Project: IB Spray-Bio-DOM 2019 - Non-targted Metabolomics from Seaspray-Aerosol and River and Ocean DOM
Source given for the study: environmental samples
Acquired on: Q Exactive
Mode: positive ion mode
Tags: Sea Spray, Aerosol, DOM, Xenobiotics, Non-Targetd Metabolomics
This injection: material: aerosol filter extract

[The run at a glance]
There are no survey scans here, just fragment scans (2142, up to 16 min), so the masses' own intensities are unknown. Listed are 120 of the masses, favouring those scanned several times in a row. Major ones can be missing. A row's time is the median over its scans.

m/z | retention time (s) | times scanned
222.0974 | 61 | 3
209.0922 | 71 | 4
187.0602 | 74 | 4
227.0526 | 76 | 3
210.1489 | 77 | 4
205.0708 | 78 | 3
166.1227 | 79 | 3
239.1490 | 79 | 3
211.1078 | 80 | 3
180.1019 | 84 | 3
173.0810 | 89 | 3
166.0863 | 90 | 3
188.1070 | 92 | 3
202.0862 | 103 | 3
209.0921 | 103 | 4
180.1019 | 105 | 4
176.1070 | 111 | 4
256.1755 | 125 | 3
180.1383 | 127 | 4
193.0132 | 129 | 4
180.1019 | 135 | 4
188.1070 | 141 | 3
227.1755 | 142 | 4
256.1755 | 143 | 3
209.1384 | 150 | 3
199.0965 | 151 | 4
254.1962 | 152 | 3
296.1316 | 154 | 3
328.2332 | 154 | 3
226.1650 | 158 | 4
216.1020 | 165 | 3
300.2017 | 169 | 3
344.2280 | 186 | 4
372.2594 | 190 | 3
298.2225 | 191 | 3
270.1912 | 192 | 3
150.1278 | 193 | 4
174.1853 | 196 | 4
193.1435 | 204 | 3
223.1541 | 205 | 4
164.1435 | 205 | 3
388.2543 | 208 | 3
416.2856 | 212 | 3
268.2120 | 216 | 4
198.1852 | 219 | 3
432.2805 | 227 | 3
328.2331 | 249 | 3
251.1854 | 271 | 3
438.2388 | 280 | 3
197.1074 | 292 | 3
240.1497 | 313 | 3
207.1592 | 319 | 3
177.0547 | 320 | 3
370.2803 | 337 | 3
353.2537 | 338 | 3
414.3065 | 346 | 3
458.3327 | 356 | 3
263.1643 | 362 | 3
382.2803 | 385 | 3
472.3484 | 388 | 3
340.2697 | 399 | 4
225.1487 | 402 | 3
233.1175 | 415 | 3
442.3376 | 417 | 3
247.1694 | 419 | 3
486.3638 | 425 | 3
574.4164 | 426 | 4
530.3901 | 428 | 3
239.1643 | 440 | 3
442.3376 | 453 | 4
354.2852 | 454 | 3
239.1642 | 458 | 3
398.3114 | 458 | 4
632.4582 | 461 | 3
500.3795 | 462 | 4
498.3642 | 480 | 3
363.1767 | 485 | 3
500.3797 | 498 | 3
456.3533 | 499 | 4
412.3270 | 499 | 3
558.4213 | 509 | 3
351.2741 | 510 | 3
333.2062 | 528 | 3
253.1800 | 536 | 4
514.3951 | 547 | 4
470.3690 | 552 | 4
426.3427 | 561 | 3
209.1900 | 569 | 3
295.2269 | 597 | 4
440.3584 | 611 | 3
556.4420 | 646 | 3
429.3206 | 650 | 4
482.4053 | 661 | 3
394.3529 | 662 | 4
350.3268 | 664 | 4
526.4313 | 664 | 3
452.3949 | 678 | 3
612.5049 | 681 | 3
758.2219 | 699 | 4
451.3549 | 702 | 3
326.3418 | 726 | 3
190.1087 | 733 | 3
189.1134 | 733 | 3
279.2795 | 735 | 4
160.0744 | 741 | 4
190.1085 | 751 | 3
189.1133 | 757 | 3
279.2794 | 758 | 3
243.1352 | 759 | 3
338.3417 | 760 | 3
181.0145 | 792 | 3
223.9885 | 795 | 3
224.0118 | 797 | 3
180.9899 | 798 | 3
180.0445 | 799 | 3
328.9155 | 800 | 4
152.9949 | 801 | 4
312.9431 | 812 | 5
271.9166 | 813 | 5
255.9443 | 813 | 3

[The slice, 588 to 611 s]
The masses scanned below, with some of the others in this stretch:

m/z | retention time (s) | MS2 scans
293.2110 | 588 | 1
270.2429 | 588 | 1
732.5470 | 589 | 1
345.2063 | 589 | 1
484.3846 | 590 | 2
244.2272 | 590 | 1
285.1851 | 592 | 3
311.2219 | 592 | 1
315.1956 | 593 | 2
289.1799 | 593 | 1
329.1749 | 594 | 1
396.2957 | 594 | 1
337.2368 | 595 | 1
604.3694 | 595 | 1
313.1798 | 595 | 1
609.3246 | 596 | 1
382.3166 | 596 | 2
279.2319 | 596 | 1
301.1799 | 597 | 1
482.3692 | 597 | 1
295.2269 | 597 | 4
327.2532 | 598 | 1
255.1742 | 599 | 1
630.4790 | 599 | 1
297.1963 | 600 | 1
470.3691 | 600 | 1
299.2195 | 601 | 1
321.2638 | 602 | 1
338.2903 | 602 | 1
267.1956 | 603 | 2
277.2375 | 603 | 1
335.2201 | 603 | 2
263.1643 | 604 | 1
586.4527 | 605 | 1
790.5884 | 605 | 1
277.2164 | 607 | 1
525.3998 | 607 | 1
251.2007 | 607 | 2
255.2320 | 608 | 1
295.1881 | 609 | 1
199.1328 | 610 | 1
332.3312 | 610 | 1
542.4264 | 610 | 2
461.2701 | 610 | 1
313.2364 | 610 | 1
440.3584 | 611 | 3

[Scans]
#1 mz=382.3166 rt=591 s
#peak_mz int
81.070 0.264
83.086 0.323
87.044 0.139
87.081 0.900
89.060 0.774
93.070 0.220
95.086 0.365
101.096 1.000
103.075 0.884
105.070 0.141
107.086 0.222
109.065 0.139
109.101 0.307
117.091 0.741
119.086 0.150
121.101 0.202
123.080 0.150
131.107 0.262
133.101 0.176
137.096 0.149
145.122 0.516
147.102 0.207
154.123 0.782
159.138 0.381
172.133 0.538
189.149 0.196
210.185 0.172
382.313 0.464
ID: Composition C19H44NO6+; not identified further. Likely class: Organooxygen compounds. This scan alone may not settle the call.
Fragment ions: 81.070 = C6H9+; 83.086 = C6H11+; 87.044 = C4H7O2+; 87.081 = C5H11O+; 89.060 = C4H9O2+; 93.070 = C7H9+; 95.086 = C7H11+; 101.096 = C6H13O+; 103.075 = C5H11O2+; 105.070 = C8H9+; 107.086 = C8H11+; 109.065 = C7H9O+; 109.101 = C8H13+; 117.091 = C6H13O2+; 119.086 = C9H11+; 121.101 = C9H13+; 123.080 = C8H11O+; 131.107 = C7H15O2+; 133.101 = C10H13+; 137.096 = C9H13O+; 145.122 = C8H17O2+; 147.102 = C7H15O3+; 154.123 = C9H16NO+; 159.138 = C9H19O2+; 172.133 = C9H18NO2+; 189.149 = C10H21O3+; 210.185 = C13H24NO+; 382.313 = C19H44NO6+ (precursor)

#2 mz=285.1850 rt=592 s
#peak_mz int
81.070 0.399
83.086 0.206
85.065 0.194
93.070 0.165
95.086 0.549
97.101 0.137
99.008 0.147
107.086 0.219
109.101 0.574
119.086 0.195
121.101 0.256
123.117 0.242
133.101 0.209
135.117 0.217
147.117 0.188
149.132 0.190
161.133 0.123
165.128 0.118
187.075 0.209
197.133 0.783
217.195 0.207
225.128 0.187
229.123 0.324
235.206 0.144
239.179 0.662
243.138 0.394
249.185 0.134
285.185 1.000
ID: Composition C19H25O2+; not identified further.
Fragment ions: 81.070 = C6H9+; 83.086 = C6H11+; 85.065 = C5H9O+; 93.070 = C7H9+; 95.086 = C7H11+; 97.101 = C7H13+; 107.086 = C8H11+; 109.101 = C8H13+; 119.086 = C9H11+; 121.101 = C9H13+; 123.117 = C9H15+; 133.101 = C10H13+; 135.117 = C10H15+; 147.117 = C11H15+; 149.132 = C11H17+; 161.133 = C12H17+; 165.128 = C11H17O+; 187.075 = C12H11O2+; 197.133 = C15H17+; 225.128 = C16H17O+; 229.123 = C15H17O2+; 239.179 = C18H23+; 243.138 = C16H19O2+; 285.185 = C19H25O2+ (precursor)

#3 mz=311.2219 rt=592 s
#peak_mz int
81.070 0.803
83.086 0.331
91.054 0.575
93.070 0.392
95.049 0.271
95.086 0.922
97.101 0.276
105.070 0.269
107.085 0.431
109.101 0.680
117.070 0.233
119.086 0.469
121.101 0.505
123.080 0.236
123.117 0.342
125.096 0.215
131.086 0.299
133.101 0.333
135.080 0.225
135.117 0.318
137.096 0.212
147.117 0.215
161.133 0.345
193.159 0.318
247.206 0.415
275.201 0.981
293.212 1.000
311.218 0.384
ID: Composition C18H31O4+; not identified further.
Fragment ions: 81.070 = C6H9+; 83.086 = C6H11+; 91.054 = C7H7+; 93.070 = C7H9+; 95.049 = C6H7O+; 95.086 = C7H11+; 97.101 = C7H13+; 105.070 = C8H9+; 107.085 = C8H11+; 109.101 = C8H13+; 117.070 = C9H9+; 119.086 = C9H11+; 121.101 = C9H13+; 123.080 = C8H11O+; 123.117 = C9H15+; 125.096 = C8H13O+; 131.086 = C10H11+; 133.101 = C10H13+; 135.080 = C9H11O+; 135.117 = C10H15+; 137.096 = C9H13O+; 147.117 = C11H15+; 161.133 = C12H17+; 193.159 = C13H21O+; 247.206 = C17H27O+; 275.201 = C18H27O2+; 293.212 = C18H29O3+; 311.218 = C18H31O4+ (precursor)

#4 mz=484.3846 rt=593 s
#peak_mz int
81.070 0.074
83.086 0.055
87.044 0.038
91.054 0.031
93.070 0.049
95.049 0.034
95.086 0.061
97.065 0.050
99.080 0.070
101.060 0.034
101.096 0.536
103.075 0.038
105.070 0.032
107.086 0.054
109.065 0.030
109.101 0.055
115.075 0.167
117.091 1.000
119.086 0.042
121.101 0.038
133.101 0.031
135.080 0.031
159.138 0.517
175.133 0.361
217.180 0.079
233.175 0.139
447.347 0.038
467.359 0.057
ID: Likely formula C24H50O8 ([M+NH4]+, ion C24H54NO8+).
Ranked candidates for C24H50O8 [M+NH4]+: CCCOC(C)COC(C)COC(C)COC(C)COC(C)COC(C)COC(C)CO 20%; CC(O)COC(C)COC(C)COC(C)COC(C)COC(C)COC(C)COC(C)C (in silico) 14%; something else 66%
Fragment ions: 81.070 = C6H9+; 83.086 = C6H11+; 93.070 = C7H9+; 95.086 = C7H11+; 97.065 = C6H9O+; 99.080 = C6H11O+; 101.096 = C6H13O+; 107.086 = C8H11+; 109.101 = C8H13+; 115.075 = C6H11O2+; 117.091 = C6H13O2+; 119.086 = C9H11+; 159.138 = C9H19O2+; 175.133 = C9H19O3+; 217.180 = C12H25O3+; 233.175 = C12H25O4+; 467.359 = C24H51O8+

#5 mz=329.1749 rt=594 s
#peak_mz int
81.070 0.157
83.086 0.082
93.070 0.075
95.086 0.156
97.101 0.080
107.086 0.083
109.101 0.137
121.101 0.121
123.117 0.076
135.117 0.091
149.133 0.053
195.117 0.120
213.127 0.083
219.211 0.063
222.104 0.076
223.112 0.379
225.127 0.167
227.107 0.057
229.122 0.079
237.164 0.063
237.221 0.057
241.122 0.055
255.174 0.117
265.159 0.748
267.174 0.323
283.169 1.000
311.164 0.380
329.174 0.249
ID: Composition C20H25O4+; not identified further.
Fragment ions: 81.070 = C6H9+; 83.086 = C6H11+; 93.070 = C7H9+; 95.086 = C7H11+; 97.101 = C7H13+; 107.086 = C8H11+; 109.101 = C8H13+; 121.101 = C9H13+; 123.117 = C9H15+; 135.117 = C10H15+; 149.133 = C11H17+; 195.117 = C15H15+; 213.127 = C15H17O+; 223.112 = C16H15O+; 225.127 = C16H17O+; 227.107 = C15H15O2+; 229.122 = C15H17O2+; 237.164 = C18H21+; 241.122 = C16H17O2+; 255.174 = C18H23O+; 265.159 = C19H21O+; 267.174 = C19H23O+; 283.169 = C19H23O2+; 311.164 = C20H23O3+; 329.174 = C20H25O4+ (precursor)

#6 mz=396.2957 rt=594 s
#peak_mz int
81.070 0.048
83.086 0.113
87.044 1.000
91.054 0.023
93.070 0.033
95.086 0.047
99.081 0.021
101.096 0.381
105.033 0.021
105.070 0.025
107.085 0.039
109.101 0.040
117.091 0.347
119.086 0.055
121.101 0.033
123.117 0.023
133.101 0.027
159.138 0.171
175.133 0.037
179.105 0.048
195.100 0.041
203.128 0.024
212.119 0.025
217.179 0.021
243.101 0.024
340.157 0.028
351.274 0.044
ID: Likely formula C19H38O7 ([M+NH4]+, ion C19H42NO7+). This scan alone may not settle the call.
Fragment ions: 81.070 = C6H9+; 83.086 = C6H11+; 87.044 = C4H7O2+; 95.086 = C7H11+; 101.096 = C6H13O+; 109.101 = C8H13+; 117.091 = C6H13O2+; 119.086 = C9H11+; 159.138 = C9H19O2+; 351.274 = C18H39O6+

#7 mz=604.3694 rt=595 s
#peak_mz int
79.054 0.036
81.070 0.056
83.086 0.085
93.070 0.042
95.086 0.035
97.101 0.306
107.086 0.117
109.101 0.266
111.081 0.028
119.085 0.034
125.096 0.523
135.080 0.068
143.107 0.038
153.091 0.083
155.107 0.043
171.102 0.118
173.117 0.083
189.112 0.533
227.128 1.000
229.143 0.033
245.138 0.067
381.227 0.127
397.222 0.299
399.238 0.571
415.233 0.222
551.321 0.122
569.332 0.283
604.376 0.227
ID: Best ion formula, uncertain: C30H54NO11+.
Fragment ions: 81.070 = C6H9+; 83.086 = C6H11+; 93.070 = C7H9+; 97.101 = C7H13+; 107.086 = C8H11+; 109.101 = C8H13+; 125.096 = C8H13O+; 135.080 = C9H11O+; 153.091 = C9H13O2+; 155.107 = C9H15O2+; 171.102 = C9H15O3+; 173.117 = C9H17O3+; 189.112 = C9H17O4+; 227.128 = C12H19O4+; 245.138 = C12H21O5+; 381.227 = C21H33O6+; 397.222 = C21H33O7+; 399.238 = C21H35O7+; 415.233 = C21H35O8+; 551.321 = C30H47O9+; 569.332 = C30H49O10+; 604.376 = C30H54NO11+ (precursor)

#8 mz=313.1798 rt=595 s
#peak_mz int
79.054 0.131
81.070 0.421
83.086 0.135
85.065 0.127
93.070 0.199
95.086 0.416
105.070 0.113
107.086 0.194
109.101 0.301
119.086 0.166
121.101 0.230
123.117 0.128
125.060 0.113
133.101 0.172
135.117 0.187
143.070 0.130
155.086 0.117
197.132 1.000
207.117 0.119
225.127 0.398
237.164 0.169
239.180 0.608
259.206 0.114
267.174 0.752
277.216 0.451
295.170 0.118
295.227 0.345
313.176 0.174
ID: Composition C20H25O3+; not identified further.
Fragment ions: 79.054 = C6H7+; 81.070 = C6H9+; 83.086 = C6H11+; 85.065 = C5H9O+; 93.070 = C7H9+; 95.086 = C7H11+; 105.070 = C8H9+; 107.086 = C8H11+; 109.101 = C8H13+; 119.086 = C9H11+; 121.101 = C9H13+; 123.117 = C9H15+; 125.060 = C7H9O2+; 133.101 = C10H13+; 135.117 = C10H15+; 143.070 = C7H11O3+; 155.086 = C12H11+; 197.132 = C15H17+; 207.117 = C16H15+; 225.127 = C16H17O+; 237.164 = C18H21+; 239.180 = C18H23+; 267.174 = C19H23O+; 295.170 = C20H23O2+; 313.176 = C20H25O3+ (precursor)

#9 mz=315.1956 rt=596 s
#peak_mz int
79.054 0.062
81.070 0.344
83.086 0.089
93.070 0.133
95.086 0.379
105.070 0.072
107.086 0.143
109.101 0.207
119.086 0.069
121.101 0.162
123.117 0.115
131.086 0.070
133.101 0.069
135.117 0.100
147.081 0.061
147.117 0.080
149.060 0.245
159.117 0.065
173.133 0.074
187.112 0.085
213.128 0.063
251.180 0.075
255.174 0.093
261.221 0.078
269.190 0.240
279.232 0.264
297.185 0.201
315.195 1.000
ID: Composition C20H27O3+; not identified further.
Ranked candidates for C20H26O3 [M+H]+: CC(C)c1ccc2c(c1)C(=O)CC1C(C)(C(=O)O)CCCC21C 7%; 12-Oxograndiflorenic acid, C=C1CC23CCC4C(C)(C(=O)O)CCCC4(C)C2=CC(=O)C1C3 4%; something else 89%
Fragment ions: 79.054 = C6H7+; 81.070 = C6H9+; 83.086 = C6H11+; 93.070 = C7H9+; 95.086 = C7H11+; 105.070 = C8H9+; 107.086 = C8H11+; 109.101 = C8H13+; 119.086 = C9H11+; 121.101 = C9H13+; 123.117 = C9H15+; 131.086 = C10H11+; 133.101 = C10H13+; 135.117 = C10H15+; 147.081 = C10H11O+; 147.117 = C11H15+; 149.060 = C9H9O2+; 159.117 = C12H15+; 173.133 = C13H17+; 187.112 = C13H15O+; 213.128 = C15H17O+; 251.180 = C19H23+; 255.174 = C18H23O+; 269.190 = C19H25O+; 297.185 = C20H25O2+; 315.195 = C20H27O3+ (precursor)

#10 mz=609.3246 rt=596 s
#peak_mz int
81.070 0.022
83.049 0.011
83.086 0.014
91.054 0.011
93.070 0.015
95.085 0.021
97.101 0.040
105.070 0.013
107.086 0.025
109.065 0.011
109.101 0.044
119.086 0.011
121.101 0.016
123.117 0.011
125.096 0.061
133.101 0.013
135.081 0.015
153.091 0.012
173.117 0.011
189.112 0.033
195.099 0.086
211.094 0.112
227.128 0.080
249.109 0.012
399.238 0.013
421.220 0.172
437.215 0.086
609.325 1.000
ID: Best ion formula, uncertain: C30H50NaO11+.
Fragment ions: 81.070 = C6H9+; 83.049 = C5H7O+; 83.086 = C6H11+; 91.054 = C7H7+; 93.070 = C7H9+; 95.085 = C7H11+; 97.101 = C7H13+; 105.070 = C8H9+; 107.086 = C8H11+; 109.065 = C7H9O+; 109.101 = C8H13+; 119.086 = C9H11+; 121.101 = C9H13+; 123.117 = C9H15+; 125.096 = C8H13O+; 133.101 = C10H13+; 135.081 = C9H11O+; 153.091 = C9H13O2+; 173.117 = C9H17O3+; 189.112 = C9H17O4+; 195.099 = C9H16NaO3+; 211.094 = C9H16NaO4+; 227.128 = C12H19O4+; 249.109 = C12H18NaO4+; 399.238 = C21H35O7+; 421.220 = C21H34NaO7+; 437.215 = C21H34NaO8+; 609.325 = C30H50NaO11+ (precursor)

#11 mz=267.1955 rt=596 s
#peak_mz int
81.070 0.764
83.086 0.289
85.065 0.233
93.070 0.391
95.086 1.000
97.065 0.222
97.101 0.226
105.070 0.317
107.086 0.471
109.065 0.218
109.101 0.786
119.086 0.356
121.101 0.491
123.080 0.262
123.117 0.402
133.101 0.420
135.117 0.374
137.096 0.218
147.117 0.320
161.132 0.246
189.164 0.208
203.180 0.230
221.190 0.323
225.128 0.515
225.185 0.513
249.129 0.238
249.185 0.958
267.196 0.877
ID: Composition C16H27O3+; not identified further.
Fragment ions: 81.070 = C6H9+; 83.086 = C6H11+; 85.065 = C5H9O+; 93.070 = C7H9+; 95.086 = C7H11+; 97.065 = C6H9O+; 97.101 = C7H13+; 105.070 = C8H9+; 107.086 = C8H11+; 109.065 = C7H9O+; 109.101 = C8H13+; 119.086 = C9H11+; 121.101 = C9H13+; 123.080 = C8H11O+; 123.117 = C9H15+; 133.101 = C10H13+; 135.117 = C10H15+; 137.096 = C9H13O+; 147.117 = C11H15+; 161.132 = C12H17+; 189.164 = C14H21+; 203.180 = C15H23+; 221.190 = C15H25O+; 225.185 = C14H25O2+; 249.185 = C16H25O2+; 267.196 = C16H27O3+ (precursor)

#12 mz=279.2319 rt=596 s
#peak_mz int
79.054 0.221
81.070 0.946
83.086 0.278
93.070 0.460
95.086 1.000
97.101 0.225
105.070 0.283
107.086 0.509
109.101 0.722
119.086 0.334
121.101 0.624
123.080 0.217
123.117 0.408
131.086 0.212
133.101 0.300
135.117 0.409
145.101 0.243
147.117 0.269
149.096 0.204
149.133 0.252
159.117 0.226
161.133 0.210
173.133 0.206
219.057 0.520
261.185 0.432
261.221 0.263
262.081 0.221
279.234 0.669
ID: Composition C18H31O2+; not identified further.
Fragment ions: 79.054 = C6H7+; 81.070 = C6H9+; 83.086 = C6H11+; 93.070 = C7H9+; 95.086 = C7H11+; 97.101 = C7H13+; 105.070 = C8H9+; 107.086 = C8H11+; 109.101 = C8H13+; 119.086 = C9H11+; 121.101 = C9H13+; 123.080 = C8H11O+; 123.117 = C9H15+; 131.086 = C10H11+; 133.101 = C10H13+; 135.117 = C10H15+; 145.101 = C11H13+; 147.117 = C11H15+; 149.096 = C10H13O+; 149.133 = C11H17+; 161.133 = C12H17+; 261.221 = C18H29O+; 279.234 = C18H31O2+ (precursor)

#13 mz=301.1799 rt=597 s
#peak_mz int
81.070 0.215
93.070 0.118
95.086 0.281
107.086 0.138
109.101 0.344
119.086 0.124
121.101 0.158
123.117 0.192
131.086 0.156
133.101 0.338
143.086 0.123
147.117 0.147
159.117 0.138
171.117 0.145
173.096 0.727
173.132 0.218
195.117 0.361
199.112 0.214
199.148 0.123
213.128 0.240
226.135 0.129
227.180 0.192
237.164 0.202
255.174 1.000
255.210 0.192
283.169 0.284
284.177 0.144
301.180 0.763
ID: Composition C19H25O3+; not identified further.
Fragment ions: 81.070 = C6H9+; 93.070 = C7H9+; 95.086 = C7H11+; 107.086 = C8H11+; 109.101 = C8H13+; 119.086 = C9H11+; 121.101 = C9H13+; 123.117 = C9H15+; 131.086 = C10H11+; 133.101 = C10H13+; 143.086 = C11H11+; 147.117 = C11H15+; 159.117 = C12H15+; 171.117 = C13H15+; 173.096 = C12H13O+; 173.132 = C13H17+; 195.117 = C15H15+; 199.112 = C14H15O+; 199.148 = C15H19+; 213.128 = C15H17O+; 226.135 = C16H18O+•; 227.180 = C17H23+; 237.164 = C18H21+; 255.174 = C18H23O+; 283.169 = C19H23O2+; 284.177 = C19H24O2+•; 301.180 = C19H25O3+ (precursor)

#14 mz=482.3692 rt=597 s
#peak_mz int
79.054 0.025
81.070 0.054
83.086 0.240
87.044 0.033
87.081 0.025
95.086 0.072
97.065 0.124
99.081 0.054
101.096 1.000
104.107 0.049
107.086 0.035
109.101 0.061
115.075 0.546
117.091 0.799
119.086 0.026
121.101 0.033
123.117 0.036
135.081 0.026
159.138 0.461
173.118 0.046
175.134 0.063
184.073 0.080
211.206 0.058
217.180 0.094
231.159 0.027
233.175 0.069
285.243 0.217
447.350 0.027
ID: Best ion formula, uncertain: C24H52NO8+.
Fragment ions: 81.070 = C6H9+; 83.086 = C6H11+; 95.086 = C7H11+; 97.065 = C6H9O+; 99.081 = C6H11O+; 101.096 = C6H13O+; 109.101 = C8H13+; 115.075 = C6H11O2+; 117.091 = C6H13O2+; 159.138 = C9H19O2+; 173.118 = C9H17O3+; 175.134 = C9H19O3+; 211.206 = C14H27O+; 217.180 = C12H25O3+; 233.175 = C12H25O4+

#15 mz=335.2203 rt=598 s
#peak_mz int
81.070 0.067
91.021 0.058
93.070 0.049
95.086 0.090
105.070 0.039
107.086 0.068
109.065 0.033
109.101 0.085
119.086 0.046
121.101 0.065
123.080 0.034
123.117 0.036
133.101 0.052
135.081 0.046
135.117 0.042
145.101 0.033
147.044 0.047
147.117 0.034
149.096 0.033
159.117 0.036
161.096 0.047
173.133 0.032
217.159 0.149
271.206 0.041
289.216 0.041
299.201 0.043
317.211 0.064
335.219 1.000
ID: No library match. No confident formula. Losses from the precursor: CH2O2 to 289.216. Fragments with one fitting formula: 173.133 C13H17+, 159.117 C12H15+, 149.096 C10H13O+, 147.117 C11H15+, 145.101 C11H13+, 135.117 C10H15+, 135.081 C9H11O+, 133.101 C10H13+, 123.117 C9H15+, 123.080 C8H11O+, 121.101 C9H13+, 119.086 C9H11+, 109.101 C8H13+, 109.065 C7H9O+, 107.086 C8H11+, 105.070 C8H9+, 95.086 C7H11+, 93.070 C7H9+, 81.070 C6H9+.

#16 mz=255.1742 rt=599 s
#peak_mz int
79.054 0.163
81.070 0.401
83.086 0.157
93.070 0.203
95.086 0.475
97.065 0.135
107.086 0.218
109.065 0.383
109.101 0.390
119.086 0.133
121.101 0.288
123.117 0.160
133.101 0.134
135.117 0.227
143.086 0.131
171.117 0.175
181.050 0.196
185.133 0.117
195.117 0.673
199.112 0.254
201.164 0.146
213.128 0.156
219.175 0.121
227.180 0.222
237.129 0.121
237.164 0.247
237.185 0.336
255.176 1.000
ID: Composition C18H23O+; not identified further.
Fragment ions: 79.054 = C6H7+; 81.070 = C6H9+; 83.086 = C6H11+; 93.070 = C7H9+; 95.086 = C7H11+; 97.065 = C6H9O+; 107.086 = C8H11+; 109.065 = C7H9O+; 109.101 = C8H13+; 119.086 = C9H11+; 121.101 = C9H13+; 123.117 = C9H15+; 133.101 = C10H13+; 135.117 = C10H15+; 143.086 = C11H11+; 171.117 = C13H15+; 185.133 = C14H17+; 195.117 = C15H15+; 199.112 = C14H15O+; 201.164 = C15H21+; 213.128 = C15H17O+; 227.180 = C17H23+; 237.164 = C18H21+; 255.176 = C18H23O+ (precursor)

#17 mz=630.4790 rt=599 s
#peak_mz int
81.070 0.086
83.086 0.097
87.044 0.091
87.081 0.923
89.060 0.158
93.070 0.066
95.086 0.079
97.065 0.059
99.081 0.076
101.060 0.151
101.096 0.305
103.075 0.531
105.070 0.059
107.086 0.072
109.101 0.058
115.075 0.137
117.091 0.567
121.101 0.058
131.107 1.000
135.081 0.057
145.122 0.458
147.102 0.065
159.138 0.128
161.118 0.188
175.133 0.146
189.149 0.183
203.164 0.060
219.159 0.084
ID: Likely formula C31H64O11 ([M+NH4]+, ion C31H68NO11+). Likely class: Organooxygen compounds. This scan alone may not settle the call.
Fragment ions: 81.070 = C6H9+; 83.086 = C6H11+; 87.044 = C4H7O2+; 87.081 = C5H11O+; 89.060 = C4H9O2+; 93.070 = C7H9+; 95.086 = C7H11+; 97.065 = C6H9O+; 99.081 = C6H11O+; 101.060 = C5H9O2+; 101.096 = C6H13O+; 103.075 = C5H11O2+; 105.070 = C8H9+; 107.086 = C8H11+; 109.101 = C8H13+; 115.075 = C6H11O2+; 117.091 = C6H13O2+; 121.101 = C9H13+; 131.107 = C7H15O2+; 135.081 = C9H11O+; 145.122 = C8H17O2+; 147.102 = C7H15O3+; 159.138 = C9H19O2+; 161.118 = C8H17O3+; 175.133 = C9H19O3+; 189.149 = C10H21O3+; 203.164 = C11H23O3+; 219.159 = C11H23O4+

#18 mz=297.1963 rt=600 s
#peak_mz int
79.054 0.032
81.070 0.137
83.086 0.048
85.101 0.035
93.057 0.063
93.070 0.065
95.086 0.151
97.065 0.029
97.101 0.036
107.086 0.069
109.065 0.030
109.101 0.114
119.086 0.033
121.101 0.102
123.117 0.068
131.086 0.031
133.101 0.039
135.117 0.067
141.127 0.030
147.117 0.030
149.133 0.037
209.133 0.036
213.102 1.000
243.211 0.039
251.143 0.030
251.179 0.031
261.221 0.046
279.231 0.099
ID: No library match. Formula candidates: C19H25N2O+ 0.52. Top candidate: [M+H]+ of C19H24N2O. Under C19H25N2O+: assigned product ions: 213.102 C13H13N2O+, 135.117 C10H15+, 123.117 C9H15+, 121.101 C9H13+, 109.101 C8H13+, 107.086 C8H11+, 95.086 C7H11+, 93.070 C7H9+, 83.086 C6H11+, 81.070 C6H9+.

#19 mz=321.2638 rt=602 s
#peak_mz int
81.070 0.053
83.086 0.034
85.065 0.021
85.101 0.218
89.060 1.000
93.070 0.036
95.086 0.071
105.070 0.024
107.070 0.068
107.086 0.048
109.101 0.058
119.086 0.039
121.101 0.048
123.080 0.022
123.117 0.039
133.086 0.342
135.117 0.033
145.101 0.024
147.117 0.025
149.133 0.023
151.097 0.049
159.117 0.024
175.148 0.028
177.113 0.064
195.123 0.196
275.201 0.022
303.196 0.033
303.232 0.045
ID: [M+H]+ of C17H36O5; a weak lead is 2-[2-[2-(2-nonoxyethoxy)ethoxy]ethoxy]ethanol, CCCCCCCCCOCCOCCOCCOCCO or something close to it. Likely class: Organooxygen compounds.
Ranked candidates for C17H36O5 [M+H]+: 2-[2-[2-(2-nonoxyethoxy)ethoxy]ethoxy]ethanol, CCCCCCCCCOCCOCCOCCOCCO 20%; something else 80%
Fragment ions: 81.070 = C6H9+; 85.101 = C6H13+; 95.086 = C7H11+; 107.070 = C4H11O3+; 107.086 = C8H11+; 109.101 = C8H13+; 121.101 = C9H13+; 151.097 = C6H15O4+; 195.123 = C8H19O5+

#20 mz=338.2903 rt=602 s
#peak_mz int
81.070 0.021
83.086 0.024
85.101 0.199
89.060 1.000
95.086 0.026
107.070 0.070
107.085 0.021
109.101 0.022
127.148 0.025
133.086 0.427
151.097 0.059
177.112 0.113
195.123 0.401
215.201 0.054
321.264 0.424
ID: Appears at about the same time as scan 19, and the two masses fit one molecule, C17H36O5, as [M+H]+ there and [M+NH4]+ here. That would make the ion C17H40NO5+.
Ranked candidates for C17H36O5 [M+NH4]+: 2-[2-[2-(2-nonoxyethoxy)ethoxy]ethoxy]ethanol, CCCCCCCCCOCCOCCOCCOCCO 34%; 2-[2-[2-[2-(7-methyloctoxy)ethoxy]ethoxy]ethoxy]ethanol, CC(C)CCCCCCOCCOCCOCCOCCO 6%; something else 60%
Fragment ions: 85.101 = C6H13+; 107.070 = C4H11O3+; 151.097 = C6H15O4+; 195.123 = C8H19O5+; 321.264 = C17H37O5+

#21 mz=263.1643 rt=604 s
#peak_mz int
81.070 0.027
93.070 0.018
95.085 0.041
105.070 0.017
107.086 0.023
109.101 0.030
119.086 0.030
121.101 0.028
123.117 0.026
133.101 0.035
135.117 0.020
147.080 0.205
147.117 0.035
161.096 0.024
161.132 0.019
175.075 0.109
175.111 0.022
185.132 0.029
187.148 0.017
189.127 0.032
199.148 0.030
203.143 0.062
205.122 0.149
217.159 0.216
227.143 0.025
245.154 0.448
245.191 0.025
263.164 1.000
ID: Likely formula C16H22O3 ([M+H]+, ion C16H23O3+).
Fragment ions: 81.070 = C6H9+; 93.070 = C7H9+; 95.085 = C7H11+; 107.086 = C8H11+; 109.101 = C8H13+; 119.086 = C9H11+; 121.101 = C9H13+; 123.117 = C9H15+; 133.101 = C10H13+; 135.117 = C10H15+; 147.080 = C10H11O+; 147.117 = C11H15+; 161.096 = C11H13O+; 161.132 = C12H17+; 175.075 = C11H11O2+; 175.111 = C12H15O+; 185.132 = C14H17+; 189.127 = C13H17O+; 199.148 = C15H19+; 203.143 = C14H19O+; 205.122 = C13H17O2+; 217.159 = C15H21O+; 227.143 = C16H19O+; 245.154 = C16H21O2+; 263.164 = C16H23O3+ (precursor)

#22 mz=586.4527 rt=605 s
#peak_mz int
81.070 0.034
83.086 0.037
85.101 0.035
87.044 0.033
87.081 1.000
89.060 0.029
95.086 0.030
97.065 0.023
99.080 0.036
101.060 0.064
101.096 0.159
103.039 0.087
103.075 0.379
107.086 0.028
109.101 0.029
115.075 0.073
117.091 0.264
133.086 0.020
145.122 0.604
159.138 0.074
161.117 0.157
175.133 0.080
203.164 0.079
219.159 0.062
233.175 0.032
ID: Likely formula C29H60O10 ([M+NH4]+, ion C29H64NO10+).
Fragment ions: 87.081 = C5H11O+; 101.060 = C5H9O2+; 101.096 = C6H13O+; 103.039 = C4H7O3+; 103.075 = C5H11O2+; 115.075 = C6H11O2+; 117.091 = C6H13O2+; 145.122 = C8H17O2+; 159.138 = C9H19O2+; 161.117 = C8H17O3+; 175.133 = C9H19O3+; 203.164 = C11H23O3+; 219.159 = C11H23O4+

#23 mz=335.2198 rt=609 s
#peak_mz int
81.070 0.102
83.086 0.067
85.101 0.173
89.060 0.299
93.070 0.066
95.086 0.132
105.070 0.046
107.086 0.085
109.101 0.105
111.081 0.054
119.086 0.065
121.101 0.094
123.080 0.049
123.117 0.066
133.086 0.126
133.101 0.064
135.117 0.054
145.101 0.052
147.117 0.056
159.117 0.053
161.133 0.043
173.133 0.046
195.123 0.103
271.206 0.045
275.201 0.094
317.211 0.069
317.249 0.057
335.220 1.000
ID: Best ion formula, uncertain: C18H32NaO4+.
Fragment ions: 81.070 = C6H9+; 83.086 = C6H11+; 85.101 = C6H13+; 93.070 = C7H9+; 95.086 = C7H11+; 105.070 = C8H9+; 107.086 = C8H11+; 109.101 = C8H13+; 111.081 = C7H11O+; 119.086 = C9H11+; 121.101 = C9H13+; 123.080 = C8H11O+; 123.117 = C9H15+; 133.101 = C10H13+; 135.117 = C10H15+; 145.101 = C11H13+; 147.117 = C11H15+; 159.117 = C12H15+; 161.133 = C12H17+; 173.133 = C13H17+; 275.201 = C18H27O2+; 335.220 = C18H32NaO4+ (precursor)

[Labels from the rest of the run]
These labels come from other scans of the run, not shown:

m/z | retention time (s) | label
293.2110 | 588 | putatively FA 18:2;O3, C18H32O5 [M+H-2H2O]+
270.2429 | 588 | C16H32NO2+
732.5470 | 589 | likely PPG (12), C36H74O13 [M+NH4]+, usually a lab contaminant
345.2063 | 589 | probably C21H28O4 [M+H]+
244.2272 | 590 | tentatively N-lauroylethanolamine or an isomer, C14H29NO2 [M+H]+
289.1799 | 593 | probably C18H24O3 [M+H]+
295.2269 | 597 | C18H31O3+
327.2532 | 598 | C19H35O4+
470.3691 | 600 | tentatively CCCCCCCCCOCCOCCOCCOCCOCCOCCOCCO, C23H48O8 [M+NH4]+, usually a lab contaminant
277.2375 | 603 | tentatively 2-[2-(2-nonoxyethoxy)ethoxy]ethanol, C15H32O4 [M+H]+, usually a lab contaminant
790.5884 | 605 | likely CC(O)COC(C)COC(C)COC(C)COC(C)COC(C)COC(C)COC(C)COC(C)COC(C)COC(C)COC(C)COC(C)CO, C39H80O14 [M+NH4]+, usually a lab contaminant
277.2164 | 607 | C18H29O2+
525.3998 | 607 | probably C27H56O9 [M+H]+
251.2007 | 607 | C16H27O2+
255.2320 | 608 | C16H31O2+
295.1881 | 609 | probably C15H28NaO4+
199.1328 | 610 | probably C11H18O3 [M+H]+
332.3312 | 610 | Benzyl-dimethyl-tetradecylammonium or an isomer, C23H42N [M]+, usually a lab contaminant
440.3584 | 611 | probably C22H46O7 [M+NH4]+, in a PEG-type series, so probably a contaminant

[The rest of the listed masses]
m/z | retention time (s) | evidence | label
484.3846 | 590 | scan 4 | probably C24H50O8 [M+NH4]+, in a PEG-type series, so probably a contaminant
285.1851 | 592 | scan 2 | C19H25O2+
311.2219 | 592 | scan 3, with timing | probably [M+H-H2O]+ of the molecule that gives 293.2110 (putatively FA 18:2;O3)
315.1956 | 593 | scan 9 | C20H27O3+
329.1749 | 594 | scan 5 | C20H25O4+
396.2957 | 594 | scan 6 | probably C19H38O7 [M+NH4]+
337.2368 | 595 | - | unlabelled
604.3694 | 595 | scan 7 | tentatively C30H54NO11+
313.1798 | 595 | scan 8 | C20H25O3+
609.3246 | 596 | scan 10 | tentatively C30H50NaO11+
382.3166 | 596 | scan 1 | probably C19H44NO6+
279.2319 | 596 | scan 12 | C18H31O2+
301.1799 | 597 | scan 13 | C19H25O3+
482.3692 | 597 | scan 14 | tentatively C24H52NO8+
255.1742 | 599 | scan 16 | C18H23O+
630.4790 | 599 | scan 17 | probably C31H64O11 [M+NH4]+, in a PEG-type series, so probably a contaminant
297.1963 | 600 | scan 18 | unlabelled
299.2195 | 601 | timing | probably [M+Na]+ of the molecule that gives 277.2375 (tentatively 2-[2-(2-nonoxyethoxy)ethoxy]ethanol), usually a lab contaminant
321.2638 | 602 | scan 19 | tentatively 2-[2-[2-(2-nonoxyethoxy)ethoxy]ethoxy]ethanol or an isomer, C17H36O5 [M+H]+, usually a lab contaminant
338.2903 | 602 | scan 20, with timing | probably [M+NH4]+ of the molecule that gives 321.2638 (C17H36O5), usually a lab contaminant
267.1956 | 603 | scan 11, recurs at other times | C16H27O3+ (perhaps background, or a peak's tail)
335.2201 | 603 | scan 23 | tentatively C18H32NaO4+
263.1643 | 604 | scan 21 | probably C16H22O3 [M+H]+
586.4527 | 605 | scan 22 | probably C29H60O10 [M+NH4]+, in a PEG-type series, so probably a contaminant
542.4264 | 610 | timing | probably [M+NH4]+ of the molecule that gives 525.3998 (C27H56O9)
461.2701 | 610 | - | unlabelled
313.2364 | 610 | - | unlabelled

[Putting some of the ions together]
- At 588 s, 2 masses probably come from one molecule, putatively FA 18:2;O3 (C18H32O5): 293.2110 [M+H-2H2O]+ and 311.2219 [M+H-H2O]+.
- At 602 s, 2 masses probably come from one molecule, tentatively 2-[2-[2-(2-nonoxyethoxy)ethoxy]ethoxy]ethanol or an isomer (C17H36O5), usually a lab contaminant: 321.2638 [M+H]+ and 338.2903 [M+NH4]+.
- At 603 s, 2 masses probably come from one molecule, tentatively 2-[2-(2-nonoxyethoxy)ethoxy]ethanol (C15H32O4), usually a lab contaminant: 277.2375 [M+H]+ and 299.2195 [M+Na]+.
- At 607 s, 2 masses probably come from one molecule, C27H56O9: 525.3998 [M+H]+ and 542.4264 [M+NH4]+.